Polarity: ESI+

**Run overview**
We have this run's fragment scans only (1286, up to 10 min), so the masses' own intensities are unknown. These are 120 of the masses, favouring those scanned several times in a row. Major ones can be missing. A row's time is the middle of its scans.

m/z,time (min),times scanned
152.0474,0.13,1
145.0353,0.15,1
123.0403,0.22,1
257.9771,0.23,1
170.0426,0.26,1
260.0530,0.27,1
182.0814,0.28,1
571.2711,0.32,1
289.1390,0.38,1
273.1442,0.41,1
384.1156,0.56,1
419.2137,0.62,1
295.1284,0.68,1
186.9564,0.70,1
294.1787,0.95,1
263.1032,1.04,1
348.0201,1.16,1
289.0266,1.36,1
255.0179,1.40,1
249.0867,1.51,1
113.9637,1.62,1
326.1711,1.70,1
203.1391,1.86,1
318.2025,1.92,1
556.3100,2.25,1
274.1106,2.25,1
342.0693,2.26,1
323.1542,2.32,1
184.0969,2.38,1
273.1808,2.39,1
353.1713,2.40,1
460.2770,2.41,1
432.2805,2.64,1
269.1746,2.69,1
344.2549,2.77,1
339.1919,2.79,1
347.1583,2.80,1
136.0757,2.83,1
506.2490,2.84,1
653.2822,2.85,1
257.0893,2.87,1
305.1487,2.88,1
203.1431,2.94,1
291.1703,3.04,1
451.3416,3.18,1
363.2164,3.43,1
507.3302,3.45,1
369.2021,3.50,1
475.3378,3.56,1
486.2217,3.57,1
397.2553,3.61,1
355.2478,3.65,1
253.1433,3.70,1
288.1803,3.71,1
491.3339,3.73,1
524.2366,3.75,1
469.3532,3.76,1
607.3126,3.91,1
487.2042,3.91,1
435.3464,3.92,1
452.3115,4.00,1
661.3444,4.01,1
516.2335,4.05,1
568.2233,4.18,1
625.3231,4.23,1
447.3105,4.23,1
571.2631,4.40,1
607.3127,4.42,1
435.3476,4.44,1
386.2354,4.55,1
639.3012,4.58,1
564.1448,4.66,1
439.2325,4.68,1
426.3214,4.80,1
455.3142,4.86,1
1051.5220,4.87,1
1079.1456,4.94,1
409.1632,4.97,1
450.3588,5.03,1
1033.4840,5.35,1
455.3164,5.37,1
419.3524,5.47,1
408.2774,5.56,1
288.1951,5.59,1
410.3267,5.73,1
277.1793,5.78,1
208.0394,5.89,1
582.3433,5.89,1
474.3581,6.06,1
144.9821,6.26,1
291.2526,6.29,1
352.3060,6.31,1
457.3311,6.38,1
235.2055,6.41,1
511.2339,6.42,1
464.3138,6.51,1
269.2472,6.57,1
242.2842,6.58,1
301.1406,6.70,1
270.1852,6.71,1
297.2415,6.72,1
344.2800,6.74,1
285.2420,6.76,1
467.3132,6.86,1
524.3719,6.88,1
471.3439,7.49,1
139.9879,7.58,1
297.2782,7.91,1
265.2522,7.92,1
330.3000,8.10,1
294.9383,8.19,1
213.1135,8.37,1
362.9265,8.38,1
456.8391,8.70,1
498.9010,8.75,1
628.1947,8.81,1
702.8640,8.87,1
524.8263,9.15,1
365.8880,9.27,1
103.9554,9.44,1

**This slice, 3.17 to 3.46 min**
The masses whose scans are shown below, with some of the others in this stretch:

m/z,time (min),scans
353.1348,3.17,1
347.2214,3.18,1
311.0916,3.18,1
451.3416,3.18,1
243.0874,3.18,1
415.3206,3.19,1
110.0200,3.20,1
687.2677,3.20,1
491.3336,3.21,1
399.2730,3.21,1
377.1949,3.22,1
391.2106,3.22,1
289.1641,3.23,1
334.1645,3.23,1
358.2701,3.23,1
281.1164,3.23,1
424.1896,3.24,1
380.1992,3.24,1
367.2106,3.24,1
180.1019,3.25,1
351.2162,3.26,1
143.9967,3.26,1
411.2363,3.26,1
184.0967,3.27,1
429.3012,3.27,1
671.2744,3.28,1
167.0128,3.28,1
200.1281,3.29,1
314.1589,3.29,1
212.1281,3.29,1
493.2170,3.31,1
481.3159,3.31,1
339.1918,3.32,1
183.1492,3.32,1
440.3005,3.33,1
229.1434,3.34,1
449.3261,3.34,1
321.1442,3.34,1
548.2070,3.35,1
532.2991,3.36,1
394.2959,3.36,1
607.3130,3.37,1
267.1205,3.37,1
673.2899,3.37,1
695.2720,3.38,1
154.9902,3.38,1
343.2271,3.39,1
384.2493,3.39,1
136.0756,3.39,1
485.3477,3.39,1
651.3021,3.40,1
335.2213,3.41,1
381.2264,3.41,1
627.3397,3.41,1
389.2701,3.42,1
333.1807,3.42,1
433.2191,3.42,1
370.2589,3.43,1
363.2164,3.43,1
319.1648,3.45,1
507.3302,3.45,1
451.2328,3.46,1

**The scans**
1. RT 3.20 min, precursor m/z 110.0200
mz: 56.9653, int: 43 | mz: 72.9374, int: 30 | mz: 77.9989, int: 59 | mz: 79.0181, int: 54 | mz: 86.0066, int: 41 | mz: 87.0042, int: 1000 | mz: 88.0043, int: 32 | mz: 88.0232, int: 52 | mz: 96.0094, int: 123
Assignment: Reads as inorganic or metal-containing ion. A better scan would help confirm this.

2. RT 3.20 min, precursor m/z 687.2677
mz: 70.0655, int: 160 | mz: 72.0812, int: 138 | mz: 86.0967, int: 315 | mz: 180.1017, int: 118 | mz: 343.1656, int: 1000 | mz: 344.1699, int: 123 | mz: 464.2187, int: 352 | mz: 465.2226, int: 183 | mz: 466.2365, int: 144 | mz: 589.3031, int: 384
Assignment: Small ions: 86.0967 C5H12N+, 72.0812 C4H10N+, 70.0655 C4H8N+.

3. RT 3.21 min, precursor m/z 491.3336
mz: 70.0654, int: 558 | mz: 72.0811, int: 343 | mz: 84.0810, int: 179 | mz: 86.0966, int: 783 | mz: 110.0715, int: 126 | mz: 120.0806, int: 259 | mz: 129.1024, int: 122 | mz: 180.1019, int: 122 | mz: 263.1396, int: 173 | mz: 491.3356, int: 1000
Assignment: Small ions: 120.0806 C8H10N+, 86.0966 C5H12N+, 84.0810 C5H10N+, 72.0811 C4H10N+, 70.0654 C4H8N+.

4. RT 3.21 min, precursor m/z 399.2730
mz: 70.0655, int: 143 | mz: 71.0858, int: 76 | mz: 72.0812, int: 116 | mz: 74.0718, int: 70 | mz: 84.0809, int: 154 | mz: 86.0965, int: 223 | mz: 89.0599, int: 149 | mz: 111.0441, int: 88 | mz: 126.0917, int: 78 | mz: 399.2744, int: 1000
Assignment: Small ions: 126.0917 C7H12NO+, 89.0599 C4H9O2+, 86.0965 C5H12N+, 84.0809 C5H10N+, 74.0718 C2H8N3+, 72.0812 C4H10N+, 71.0858 C5H11+, 70.0655 C4H8N+.

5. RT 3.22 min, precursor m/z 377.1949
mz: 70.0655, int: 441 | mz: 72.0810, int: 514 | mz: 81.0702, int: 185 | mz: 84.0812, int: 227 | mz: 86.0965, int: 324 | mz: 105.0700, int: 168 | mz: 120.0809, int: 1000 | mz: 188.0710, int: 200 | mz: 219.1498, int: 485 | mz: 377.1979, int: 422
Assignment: Small ions: 120.0809 C8H10N+, 105.0700 C8H9+, 86.0965 C5H12N+, 84.0812 C5H10N+, 81.0702 C6H9+, 72.0810 C4H10N+, 70.0655 C4H8N+.

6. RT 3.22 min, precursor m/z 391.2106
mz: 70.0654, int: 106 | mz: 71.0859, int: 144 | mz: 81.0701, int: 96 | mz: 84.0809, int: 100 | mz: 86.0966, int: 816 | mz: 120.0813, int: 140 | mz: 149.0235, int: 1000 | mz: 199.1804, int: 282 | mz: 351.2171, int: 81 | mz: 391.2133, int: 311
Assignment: Small ions: 120.0813 C8H10N+, 86.0966 C5H12N+, 84.0809 C5H10N+, 81.0701 C6H9+, 71.0859 C5H11+, 70.0654 C4H8N+.

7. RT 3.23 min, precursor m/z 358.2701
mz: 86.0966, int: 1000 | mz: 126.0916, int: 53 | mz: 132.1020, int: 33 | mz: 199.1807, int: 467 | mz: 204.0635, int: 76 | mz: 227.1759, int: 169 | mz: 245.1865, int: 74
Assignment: C18H36N3O4+; most likely C18H35N3O4 as [M+H]+. No structure assigned.
Chance of each structure for C18H35N3O4 [M+H]+: Leu-leu-leu, CC(C)CC(N)C(=O)NC(CC(C)C)C(=O)NC(CC(C)C)C(=O)O 0.15 | Ile-Ile-Ile, CCC(C)C(N)C(=O)NC(C(=O)NC(C(=O)O)C(C)CC)C(C)CC 0.04 | something else 0.81
Peak assignments: m/z 245.1865 C12H25N2O3+ | m/z 227.1759 C12H23N2O2+ | m/z 199.1807 C11H23N2O+ | m/z 126.0916 C7H12NO+ | m/z 86.0966 C5H12N+

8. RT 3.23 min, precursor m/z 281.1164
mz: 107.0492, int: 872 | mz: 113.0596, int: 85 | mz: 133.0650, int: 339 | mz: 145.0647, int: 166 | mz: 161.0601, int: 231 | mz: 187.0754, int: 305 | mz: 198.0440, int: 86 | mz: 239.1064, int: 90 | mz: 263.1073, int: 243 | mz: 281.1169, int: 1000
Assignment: The ion is C18H17O3+.
Chance of each structure: Enterolactone, O=C1OCC(Cc2cccc(O)c2)C1Cc1cccc(O)c1 as [M+H-H2O]+ 0.24 | O=CC(=Cc1ccc(O)cc1)CC=Cc1ccc(O)cc1 as [M+H]+ 0.09 | something else 0.67
Peak assignments: m/z 281.1169 C18H17O3+ (precursor) | m/z 263.1073 C18H15O2+ | m/z 239.1064 C16H15O2+ | m/z 187.0754 C12H11O2+ | m/z 161.0601 C10H9O2+ | m/z 145.0647 C10H9O+ | m/z 133.0650 C9H9O+ | m/z 113.0596 C6H9O2+ | m/z 107.0492 C7H7O+

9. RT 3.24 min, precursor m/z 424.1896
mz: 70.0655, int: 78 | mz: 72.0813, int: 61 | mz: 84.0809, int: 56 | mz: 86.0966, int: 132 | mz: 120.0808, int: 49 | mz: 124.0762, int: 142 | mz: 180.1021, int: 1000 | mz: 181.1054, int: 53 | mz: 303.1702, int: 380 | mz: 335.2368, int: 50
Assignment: Small ions: 124.0762 C7H10NO+, 86.0966 C5H12N+, 84.0809 C5H10N+, 72.0813 C4H10N+, 70.0655 C4H8N+. Formula candidates: C20H30N3O5S+ 0.14.

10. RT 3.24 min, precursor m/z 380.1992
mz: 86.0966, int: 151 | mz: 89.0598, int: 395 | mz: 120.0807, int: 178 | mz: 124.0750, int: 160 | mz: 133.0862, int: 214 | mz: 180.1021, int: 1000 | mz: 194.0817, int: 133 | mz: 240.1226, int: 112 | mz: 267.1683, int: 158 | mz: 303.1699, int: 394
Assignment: Small ions: 133.0862 C6H13O3+, 120.0807 C8H10N+, 89.0598 C4H9O2+, 86.0966 C5H12N+.

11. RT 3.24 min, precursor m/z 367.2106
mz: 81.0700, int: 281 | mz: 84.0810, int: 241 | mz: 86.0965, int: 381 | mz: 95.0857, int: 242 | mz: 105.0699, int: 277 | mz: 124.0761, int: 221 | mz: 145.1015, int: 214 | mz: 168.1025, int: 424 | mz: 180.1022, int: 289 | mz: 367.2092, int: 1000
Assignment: Small ions: 145.1015 C11H13+, 124.0761 C7H10NO+, 105.0699 C8H9+, 95.0857 C7H11+, 86.0965 C5H12N+, 84.0810 C5H10N+, 81.0700 C6H9+. Formula candidates: C21H27N4O2+ 0.20.

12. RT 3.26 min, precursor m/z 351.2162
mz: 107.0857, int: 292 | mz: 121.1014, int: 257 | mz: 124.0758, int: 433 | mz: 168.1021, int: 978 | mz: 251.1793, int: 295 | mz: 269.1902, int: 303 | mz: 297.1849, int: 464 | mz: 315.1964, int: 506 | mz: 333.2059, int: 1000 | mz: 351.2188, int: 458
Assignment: Neutral losses: H2O to 333.2059, 2 H2O to 315.1964, 3 H2O to 297.1849. Small ions: 121.1014 C9H13+, 107.0857 C8H11+.

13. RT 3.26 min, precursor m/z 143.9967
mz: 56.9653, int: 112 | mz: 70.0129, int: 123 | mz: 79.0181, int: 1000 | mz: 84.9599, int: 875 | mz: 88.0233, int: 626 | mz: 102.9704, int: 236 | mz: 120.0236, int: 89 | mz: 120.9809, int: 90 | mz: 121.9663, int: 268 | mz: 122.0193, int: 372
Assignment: Reads as inorganic or metal-containing ion. A better scan would help confirm this.

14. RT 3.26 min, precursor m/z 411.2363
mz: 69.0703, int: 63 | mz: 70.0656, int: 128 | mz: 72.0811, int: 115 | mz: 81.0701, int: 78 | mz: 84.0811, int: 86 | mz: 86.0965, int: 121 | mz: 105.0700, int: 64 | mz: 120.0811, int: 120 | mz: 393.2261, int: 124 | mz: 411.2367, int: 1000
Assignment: Neutral losses: H2O to 393.2261. Small ions: 120.0811 C8H10N+, 105.0700 C8H9+, 86.0965 C5H12N+, 84.0811 C5H10N+, 81.0701 C6H9+, 72.0811 C4H10N+, 70.0656 C4H8N+, 69.0703 C5H9+.

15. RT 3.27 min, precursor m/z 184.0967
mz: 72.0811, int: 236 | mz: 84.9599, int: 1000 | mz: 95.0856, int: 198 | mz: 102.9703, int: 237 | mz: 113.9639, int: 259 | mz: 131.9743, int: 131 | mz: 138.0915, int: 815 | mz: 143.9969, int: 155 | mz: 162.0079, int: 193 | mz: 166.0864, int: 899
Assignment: C9H14NO3+; most likely C9H13NO3 as [M+H]+. No structure assigned.
Peak assignments: m/z 166.0864 C9H12NO2+ | m/z 138.0915 C8H12NO+ | m/z 95.0856 C7H11+ | m/z 72.0811 C4H10N+

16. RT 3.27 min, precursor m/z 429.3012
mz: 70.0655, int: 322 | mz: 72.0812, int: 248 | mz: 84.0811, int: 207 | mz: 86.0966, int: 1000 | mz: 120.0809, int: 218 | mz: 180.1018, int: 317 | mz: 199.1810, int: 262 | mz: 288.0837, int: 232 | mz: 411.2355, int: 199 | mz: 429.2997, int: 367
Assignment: Small ions: 120.0809 C8H10N+, 86.0966 C5H12N+, 84.0811 C5H10N+, 72.0812 C4H10N+, 70.0655 C4H8N+.

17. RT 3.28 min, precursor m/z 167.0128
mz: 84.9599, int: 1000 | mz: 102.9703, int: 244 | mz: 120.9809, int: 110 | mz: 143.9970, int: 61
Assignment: Reads as inorganic or metal-containing ion.

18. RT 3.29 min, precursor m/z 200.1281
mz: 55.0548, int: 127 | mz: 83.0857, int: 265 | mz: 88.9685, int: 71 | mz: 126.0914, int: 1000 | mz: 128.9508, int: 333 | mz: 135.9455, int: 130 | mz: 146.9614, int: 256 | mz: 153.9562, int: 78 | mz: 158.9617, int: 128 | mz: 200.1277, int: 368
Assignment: C10H18NO3+; most likely C10H17NO3 as [M+H]+. No structure assigned.
Peak assignments: m/z 200.1277 C10H18NO3+ (precursor) | m/z 126.0914 C7H12NO+ | m/z 83.0857 C6H11+ | m/z 55.0548 C4H7+

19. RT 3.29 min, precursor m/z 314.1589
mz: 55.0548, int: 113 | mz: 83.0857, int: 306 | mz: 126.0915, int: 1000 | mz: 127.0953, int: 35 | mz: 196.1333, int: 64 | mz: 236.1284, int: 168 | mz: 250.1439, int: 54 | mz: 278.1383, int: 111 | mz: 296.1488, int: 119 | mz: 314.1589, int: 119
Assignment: Tentative composition C15H24NO6+. A better scan would help confirm this.
Peak assignments: m/z 314.1589 C15H24NO6+ (precursor) | m/z 296.1488 C15H22NO5+ | m/z 278.1383 C15H20NO4+ | m/z 250.1439 C14H20NO3+ | m/z 236.1284 C13H18NO3+ | m/z 196.1333 C11H18NO2+ | m/z 126.0915 C7H12NO+ | m/z 83.0857 C6H11+ | m/z 55.0548 C4H7+

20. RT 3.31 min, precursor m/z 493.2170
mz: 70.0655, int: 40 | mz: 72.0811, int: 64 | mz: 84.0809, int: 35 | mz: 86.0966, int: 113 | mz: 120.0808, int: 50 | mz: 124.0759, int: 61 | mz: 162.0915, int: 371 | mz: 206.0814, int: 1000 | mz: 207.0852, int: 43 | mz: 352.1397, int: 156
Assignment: Small ions: 120.0808 C8H10N+, 86.0966 C5H12N+, 72.0811 C4H10N+.

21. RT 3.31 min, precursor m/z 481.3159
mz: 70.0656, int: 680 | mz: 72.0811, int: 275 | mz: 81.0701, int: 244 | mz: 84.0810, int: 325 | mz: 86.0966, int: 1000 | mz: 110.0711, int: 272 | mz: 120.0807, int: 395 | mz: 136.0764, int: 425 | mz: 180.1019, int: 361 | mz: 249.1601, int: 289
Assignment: Small ions: 136.0764 C8H10NO+, 120.0807 C8H10N+, 110.0711 C5H8N3+, 86.0966 C5H12N+, 84.0810 C5H10N+, 81.0701 C6H9+, 72.0811 C4H10N+, 70.0656 C4H8N+.

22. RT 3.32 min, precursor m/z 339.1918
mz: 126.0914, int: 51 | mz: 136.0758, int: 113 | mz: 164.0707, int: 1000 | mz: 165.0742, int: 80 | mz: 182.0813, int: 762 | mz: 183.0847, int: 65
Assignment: Formula candidates: C17H27N2O5+ 0.61. If C17H27N2O5+: assigned product ions: 182.0813 C9H12NO3+, 164.0707 C9H10NO2+, 136.0758 C8H10NO+, 126.0914 C7H12NO+.

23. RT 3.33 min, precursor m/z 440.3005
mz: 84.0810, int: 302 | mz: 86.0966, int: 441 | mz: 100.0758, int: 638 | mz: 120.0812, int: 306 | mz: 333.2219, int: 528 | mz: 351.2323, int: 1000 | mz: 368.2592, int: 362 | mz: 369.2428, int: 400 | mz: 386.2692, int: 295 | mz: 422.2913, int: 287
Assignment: Tentative composition C24H42NO6+.
Peak assignments: m/z 422.2913 C24H40NO5+ | m/z 386.2692 C24H36NO3+ | m/z 369.2428 C24H33O3+ | m/z 368.2592 C24H34NO2+ | m/z 351.2323 C24H31O2+

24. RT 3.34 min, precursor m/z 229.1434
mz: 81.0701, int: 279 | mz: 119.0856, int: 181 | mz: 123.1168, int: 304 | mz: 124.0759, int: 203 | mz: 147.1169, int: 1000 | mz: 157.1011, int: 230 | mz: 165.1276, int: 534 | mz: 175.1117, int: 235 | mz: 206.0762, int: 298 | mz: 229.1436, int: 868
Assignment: Tentatively the lipid FA 12:2;O2 (C12H20O4, [M+H]+).
Peak assignments: m/z 229.1436 C12H21O4+ (precursor) | m/z 175.1117 C12H15O+ | m/z 165.1276 C11H17O+ | m/z 157.1011 C12H13+ | m/z 147.1169 C11H15+ | m/z 123.1168 C9H15+ | m/z 119.0856 C9H11+ | m/z 81.0701 C6H9+

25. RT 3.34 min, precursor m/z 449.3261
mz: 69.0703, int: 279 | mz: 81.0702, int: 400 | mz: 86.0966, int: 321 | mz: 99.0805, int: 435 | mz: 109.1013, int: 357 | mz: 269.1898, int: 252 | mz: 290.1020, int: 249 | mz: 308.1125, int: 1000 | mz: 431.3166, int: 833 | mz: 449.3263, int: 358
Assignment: Neutral losses: H2O to 431.3166. Small ions: 109.1013 C8H13+, 86.0966 C5H12N+, 81.0702 C6H9+, 69.0703 C5H9+.

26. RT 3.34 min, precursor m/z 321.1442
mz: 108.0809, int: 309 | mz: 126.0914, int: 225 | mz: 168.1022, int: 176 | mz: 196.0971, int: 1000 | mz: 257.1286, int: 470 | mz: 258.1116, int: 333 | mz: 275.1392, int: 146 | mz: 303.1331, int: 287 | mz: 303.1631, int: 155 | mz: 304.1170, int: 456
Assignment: Tentative composition C16H21N2O5+.
Peak assignments: m/z 304.1170 C16H18NO5+ | m/z 303.1331 C16H19N2O4+ | m/z 275.1392 C15H19N2O3+ | m/z 258.1116 C15H16NO3+ | m/z 257.1286 C15H17N2O2+ | m/z 196.0971 C10H14NO3+ | m/z 168.1022 C9H14NO2+ | m/z 126.0914 C7H12NO+ | m/z 108.0809 C7H10N+

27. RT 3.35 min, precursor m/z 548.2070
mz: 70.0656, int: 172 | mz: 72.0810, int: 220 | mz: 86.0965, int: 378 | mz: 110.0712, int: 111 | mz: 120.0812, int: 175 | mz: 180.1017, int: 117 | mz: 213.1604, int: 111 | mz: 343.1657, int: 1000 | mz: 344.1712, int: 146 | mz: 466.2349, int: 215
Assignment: Small ions: 120.0812 C8H10N+, 110.0712 C5H8N3+, 86.0965 C5H12N+, 72.0810 C4H10N+, 70.0656 C4H8N+. Formula candidates: C22H34N3O13+ 0.09.

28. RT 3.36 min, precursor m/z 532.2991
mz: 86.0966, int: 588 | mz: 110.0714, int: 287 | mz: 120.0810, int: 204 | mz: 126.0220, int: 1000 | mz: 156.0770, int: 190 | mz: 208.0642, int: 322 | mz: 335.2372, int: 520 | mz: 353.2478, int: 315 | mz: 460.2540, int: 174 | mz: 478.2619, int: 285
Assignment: Small ions: 120.0810 C8H10N+, 86.0966 C5H12N+.

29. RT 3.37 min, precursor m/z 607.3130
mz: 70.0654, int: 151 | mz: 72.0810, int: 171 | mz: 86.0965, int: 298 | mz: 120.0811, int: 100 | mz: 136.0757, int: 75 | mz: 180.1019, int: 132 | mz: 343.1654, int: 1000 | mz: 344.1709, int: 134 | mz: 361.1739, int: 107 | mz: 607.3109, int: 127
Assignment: Tentative composition C28H43N6O9+. A better scan would help confirm this.
Peak assignments: m/z 607.3109 C28H43N6O9+ (precursor) | m/z 343.1654 C19H23N2O4+ | m/z 180.1019 C10H14NO2+ | m/z 136.0757 C8H10NO+ | m/z 120.0811 C8H10N+ | m/z 86.0965 C5H12N+ | m/z 72.0810 C4H10N+ | m/z 70.0654 C4H8N+

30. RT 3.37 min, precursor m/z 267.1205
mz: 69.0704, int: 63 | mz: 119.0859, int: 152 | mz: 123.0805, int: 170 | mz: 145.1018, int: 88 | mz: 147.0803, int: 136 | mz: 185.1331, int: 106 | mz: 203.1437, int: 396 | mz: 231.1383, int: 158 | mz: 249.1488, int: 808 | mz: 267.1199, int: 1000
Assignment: The ion is C12H20NaO5+. Another ion of the same compound would help confirm this.

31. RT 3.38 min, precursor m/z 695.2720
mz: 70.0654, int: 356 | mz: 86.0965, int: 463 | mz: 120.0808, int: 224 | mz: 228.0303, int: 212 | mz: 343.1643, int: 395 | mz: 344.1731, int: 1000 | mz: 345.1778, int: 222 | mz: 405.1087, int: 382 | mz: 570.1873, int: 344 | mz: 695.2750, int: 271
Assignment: Small ions: 120.0808 C8H10N+, 86.0965 C5H12N+, 70.0654 C4H8N+.

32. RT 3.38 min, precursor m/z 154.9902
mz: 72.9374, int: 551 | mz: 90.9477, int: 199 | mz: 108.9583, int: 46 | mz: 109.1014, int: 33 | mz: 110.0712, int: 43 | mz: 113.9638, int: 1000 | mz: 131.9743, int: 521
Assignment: Reads as inorganic or metal-containing ion.

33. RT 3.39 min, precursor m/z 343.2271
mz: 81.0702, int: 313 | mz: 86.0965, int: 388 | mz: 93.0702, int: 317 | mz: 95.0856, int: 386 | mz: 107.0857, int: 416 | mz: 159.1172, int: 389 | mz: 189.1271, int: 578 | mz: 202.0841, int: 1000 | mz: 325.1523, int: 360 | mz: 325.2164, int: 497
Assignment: Neutral losses: H2O to 325.2164. Small ions: 159.1172 C12H15+, 107.0857 C8H11+, 95.0856 C7H11+, 93.0702 C7H9+, 86.0965 C5H12N+, 81.0702 C6H9+.

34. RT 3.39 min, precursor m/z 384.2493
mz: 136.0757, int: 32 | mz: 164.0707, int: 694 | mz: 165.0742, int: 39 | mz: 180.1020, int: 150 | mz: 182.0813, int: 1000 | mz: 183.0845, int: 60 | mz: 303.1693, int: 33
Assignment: Tentative composition C19H34N3O5+. A better scan would help confirm this.
Peak assignments: m/z 182.0813 C9H12NO3+ | m/z 180.1020 C10H14NO2+ | m/z 164.0707 C9H10NO2+

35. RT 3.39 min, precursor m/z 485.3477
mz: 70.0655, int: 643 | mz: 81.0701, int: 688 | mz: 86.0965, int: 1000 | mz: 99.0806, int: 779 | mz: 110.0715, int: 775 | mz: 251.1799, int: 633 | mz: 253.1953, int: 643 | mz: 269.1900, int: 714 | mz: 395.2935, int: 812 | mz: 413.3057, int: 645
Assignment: Small ions: 86.0965 C5H12N+, 81.0701 C6H9+, 70.0655 C4H8N+.

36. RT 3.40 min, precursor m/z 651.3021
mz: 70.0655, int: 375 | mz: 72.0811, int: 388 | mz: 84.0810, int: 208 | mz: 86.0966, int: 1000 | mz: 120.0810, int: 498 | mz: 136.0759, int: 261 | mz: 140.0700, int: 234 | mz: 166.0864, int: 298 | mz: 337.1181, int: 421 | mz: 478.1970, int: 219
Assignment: C34H43N4O9+; most likely C34H42N4O9 as [M+H]+. No structure assigned.
Peak assignments: m/z 478.1970 C26H28N3O6+ | m/z 337.1181 C19H17N2O4+ | m/z 166.0864 C9H12NO2+ | m/z 140.0700 C7H10NO2+ | m/z 136.0759 C8H10NO+ | m/z 120.0810 C8H10N+ | m/z 86.0966 C5H12N+ | m/z 84.0810 C5H10N+ | m/z 72.0811 C4H10N+ | m/z 70.0655 C4H8N+

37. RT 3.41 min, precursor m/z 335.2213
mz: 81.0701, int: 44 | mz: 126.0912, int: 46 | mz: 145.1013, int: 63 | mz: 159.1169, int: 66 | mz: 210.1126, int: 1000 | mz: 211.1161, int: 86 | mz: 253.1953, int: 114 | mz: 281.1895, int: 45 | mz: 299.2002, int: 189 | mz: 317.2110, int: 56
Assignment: C20H31O4+; most likely C20H30O4 as [M+H]+. No structure assigned. Some main peaks are unassigned, so the spectrum may be mixed.

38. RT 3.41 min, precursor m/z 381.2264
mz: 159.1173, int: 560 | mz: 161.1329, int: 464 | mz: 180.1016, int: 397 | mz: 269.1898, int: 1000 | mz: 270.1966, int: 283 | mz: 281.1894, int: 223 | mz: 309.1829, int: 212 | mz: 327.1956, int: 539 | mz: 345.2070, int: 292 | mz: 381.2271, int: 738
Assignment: Neutral losses: 2 H2O to 345.2070, 3 H2O to 327.1956. Small ions: 161.1329 C12H17+, 159.1173 C12H15+. Formula candidates: C22H29N4O2+ 0.28.

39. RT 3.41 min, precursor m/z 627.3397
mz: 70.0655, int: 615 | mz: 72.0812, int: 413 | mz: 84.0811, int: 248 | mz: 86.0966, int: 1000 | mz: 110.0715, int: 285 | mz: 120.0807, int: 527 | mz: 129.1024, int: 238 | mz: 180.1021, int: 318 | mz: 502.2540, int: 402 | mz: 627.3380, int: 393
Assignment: Small ions: 120.0807 C8H10N+, 86.0966 C5H12N+, 84.0811 C5H10N+, 72.0812 C4H10N+, 70.0655 C4H8N+.

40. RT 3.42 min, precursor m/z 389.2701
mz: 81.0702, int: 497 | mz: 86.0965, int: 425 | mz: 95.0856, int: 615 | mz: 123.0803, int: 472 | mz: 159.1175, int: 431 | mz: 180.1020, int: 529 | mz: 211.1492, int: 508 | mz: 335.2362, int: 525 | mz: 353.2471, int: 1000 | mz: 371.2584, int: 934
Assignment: Neutral losses: H2O to 371.2584. Small ions: 159.1175 C12H15+, 95.0856 C7H11+, 86.0965 C5H12N+, 81.0702 C6H9+.

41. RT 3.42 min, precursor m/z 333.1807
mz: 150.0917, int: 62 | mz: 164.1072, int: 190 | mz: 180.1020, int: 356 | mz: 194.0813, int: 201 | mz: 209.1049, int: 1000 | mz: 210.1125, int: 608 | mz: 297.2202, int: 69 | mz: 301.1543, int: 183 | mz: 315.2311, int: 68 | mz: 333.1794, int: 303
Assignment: Tentative composition C18H25N2O4+.
Peak assignments: m/z 333.1794 C18H25N2O4+ (precursor) | m/z 301.1543 C17H21N2O3+ | m/z 210.1125 C11H16NO3+ | m/z 209.1049 C11H15NO3+• | m/z 194.0813 C10H12NO3+ | m/z 180.1020 C10H14NO2+ | m/z 164.1072 C10H14NO+ | m/z 150.0917 C9H12NO+

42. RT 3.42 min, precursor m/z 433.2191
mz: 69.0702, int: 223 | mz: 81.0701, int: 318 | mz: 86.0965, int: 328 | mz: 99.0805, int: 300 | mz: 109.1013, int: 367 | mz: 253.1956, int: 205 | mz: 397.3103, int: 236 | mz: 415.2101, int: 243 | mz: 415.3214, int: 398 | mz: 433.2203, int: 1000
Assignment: Neutral losses: H2O to 415.2101. Small ions: 109.1013 C8H13+, 86.0965 C5H12N+, 81.0701 C6H9+, 69.0702 C5H9+.

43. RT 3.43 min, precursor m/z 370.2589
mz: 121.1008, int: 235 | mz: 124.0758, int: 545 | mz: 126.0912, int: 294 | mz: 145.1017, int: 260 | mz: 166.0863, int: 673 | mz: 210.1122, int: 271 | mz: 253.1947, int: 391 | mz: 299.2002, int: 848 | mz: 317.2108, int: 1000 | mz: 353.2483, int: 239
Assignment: The ion is C20H36NO5+.
Peak assignments: m/z 317.2108 C20H29O3+ | m/z 299.2002 C20H27O2+ | m/z 253.1947 C19H25+ | m/z 210.1122 C11H16NO3+ | m/z 166.0863 C9H12NO2+ | m/z 145.1017 C11H13+ | m/z 121.1008 C9H13+

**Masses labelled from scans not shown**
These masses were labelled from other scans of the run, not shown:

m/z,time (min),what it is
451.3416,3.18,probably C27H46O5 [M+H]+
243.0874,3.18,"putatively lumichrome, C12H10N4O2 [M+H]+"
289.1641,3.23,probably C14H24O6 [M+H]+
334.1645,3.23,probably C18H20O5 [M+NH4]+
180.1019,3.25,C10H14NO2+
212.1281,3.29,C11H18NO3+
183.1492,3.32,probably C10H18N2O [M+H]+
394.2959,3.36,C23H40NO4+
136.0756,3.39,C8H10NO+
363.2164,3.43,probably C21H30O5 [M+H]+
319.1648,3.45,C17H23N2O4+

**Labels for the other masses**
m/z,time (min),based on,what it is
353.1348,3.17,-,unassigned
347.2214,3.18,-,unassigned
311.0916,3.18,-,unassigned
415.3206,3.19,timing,probably [M+H-2H2O]+ of the molecule that gives 451.3416 (C27H46O5)
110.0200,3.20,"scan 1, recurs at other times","probably an inorganic or metal-containing ion (perhaps background, or a peak's tail)"
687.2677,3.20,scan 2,unassigned
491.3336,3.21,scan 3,unassigned
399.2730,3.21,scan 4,unassigned
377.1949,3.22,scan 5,unassigned
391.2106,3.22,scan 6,unassigned
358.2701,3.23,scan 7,probably C18H35N3O4 [M+H]+
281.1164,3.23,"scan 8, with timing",probably [M+H-2H2O]+ of the molecule that gives 334.1645 (C18H20O5)
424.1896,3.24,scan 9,unassigned
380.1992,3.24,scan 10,unassigned
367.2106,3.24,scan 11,unassigned
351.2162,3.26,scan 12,unassigned
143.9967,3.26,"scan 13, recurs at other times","probably an inorganic or metal-containing ion (perhaps background, or a peak's tail)"
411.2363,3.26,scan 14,unassigned
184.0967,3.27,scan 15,probably C9H13NO3 [M+H]+
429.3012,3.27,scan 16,unassigned
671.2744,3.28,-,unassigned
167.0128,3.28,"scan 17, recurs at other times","probably an inorganic or metal-containing ion (perhaps background, or a peak's tail)"
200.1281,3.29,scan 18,probably C10H17NO3 [M+H]+
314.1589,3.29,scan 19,tentatively C15H24NO6+
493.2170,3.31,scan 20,unassigned
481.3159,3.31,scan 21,unassigned
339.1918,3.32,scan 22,unassigned
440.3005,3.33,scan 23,tentatively C24H42NO6+
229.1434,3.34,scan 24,"tentatively FA 12:2;O2, C12H20O4 [M+H]+"
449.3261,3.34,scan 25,unassigned
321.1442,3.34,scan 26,tentatively C16H21N2O5+
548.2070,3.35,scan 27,unassigned
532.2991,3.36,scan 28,unassigned
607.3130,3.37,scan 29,tentatively C28H43N6O9+
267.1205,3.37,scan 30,probably C12H20NaO5+
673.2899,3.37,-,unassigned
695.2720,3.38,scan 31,unassigned
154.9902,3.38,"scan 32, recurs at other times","probably an inorganic or metal-containing ion (perhaps background, or a peak's tail)"
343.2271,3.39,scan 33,unassigned
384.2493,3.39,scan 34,tentatively C19H34N3O5+
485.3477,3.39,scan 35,unassigned
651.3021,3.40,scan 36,probably C34H42N4O9 [M+H]+
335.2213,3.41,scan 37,probably C20H30O4 [M+H]+ (the spectrum may be mixed)
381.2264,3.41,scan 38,unassigned
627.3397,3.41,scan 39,unassigned
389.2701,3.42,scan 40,unassigned
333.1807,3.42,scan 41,tentatively C18H25N2O4+
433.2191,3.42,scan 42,unassigned
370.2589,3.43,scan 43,C20H36NO5+
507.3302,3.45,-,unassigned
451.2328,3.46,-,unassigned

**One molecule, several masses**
- At 3.18 min, 2 masses probably come from one molecule, C27H46O5: 451.3416 [M+H]+ and 415.3206 [M+H-2H2O]+.
- At 3.23 min, 2 masses probably come from one molecule, C18H20O5: 334.1645 [M+NH4]+ and 281.1164 [M+H-2H2O]+.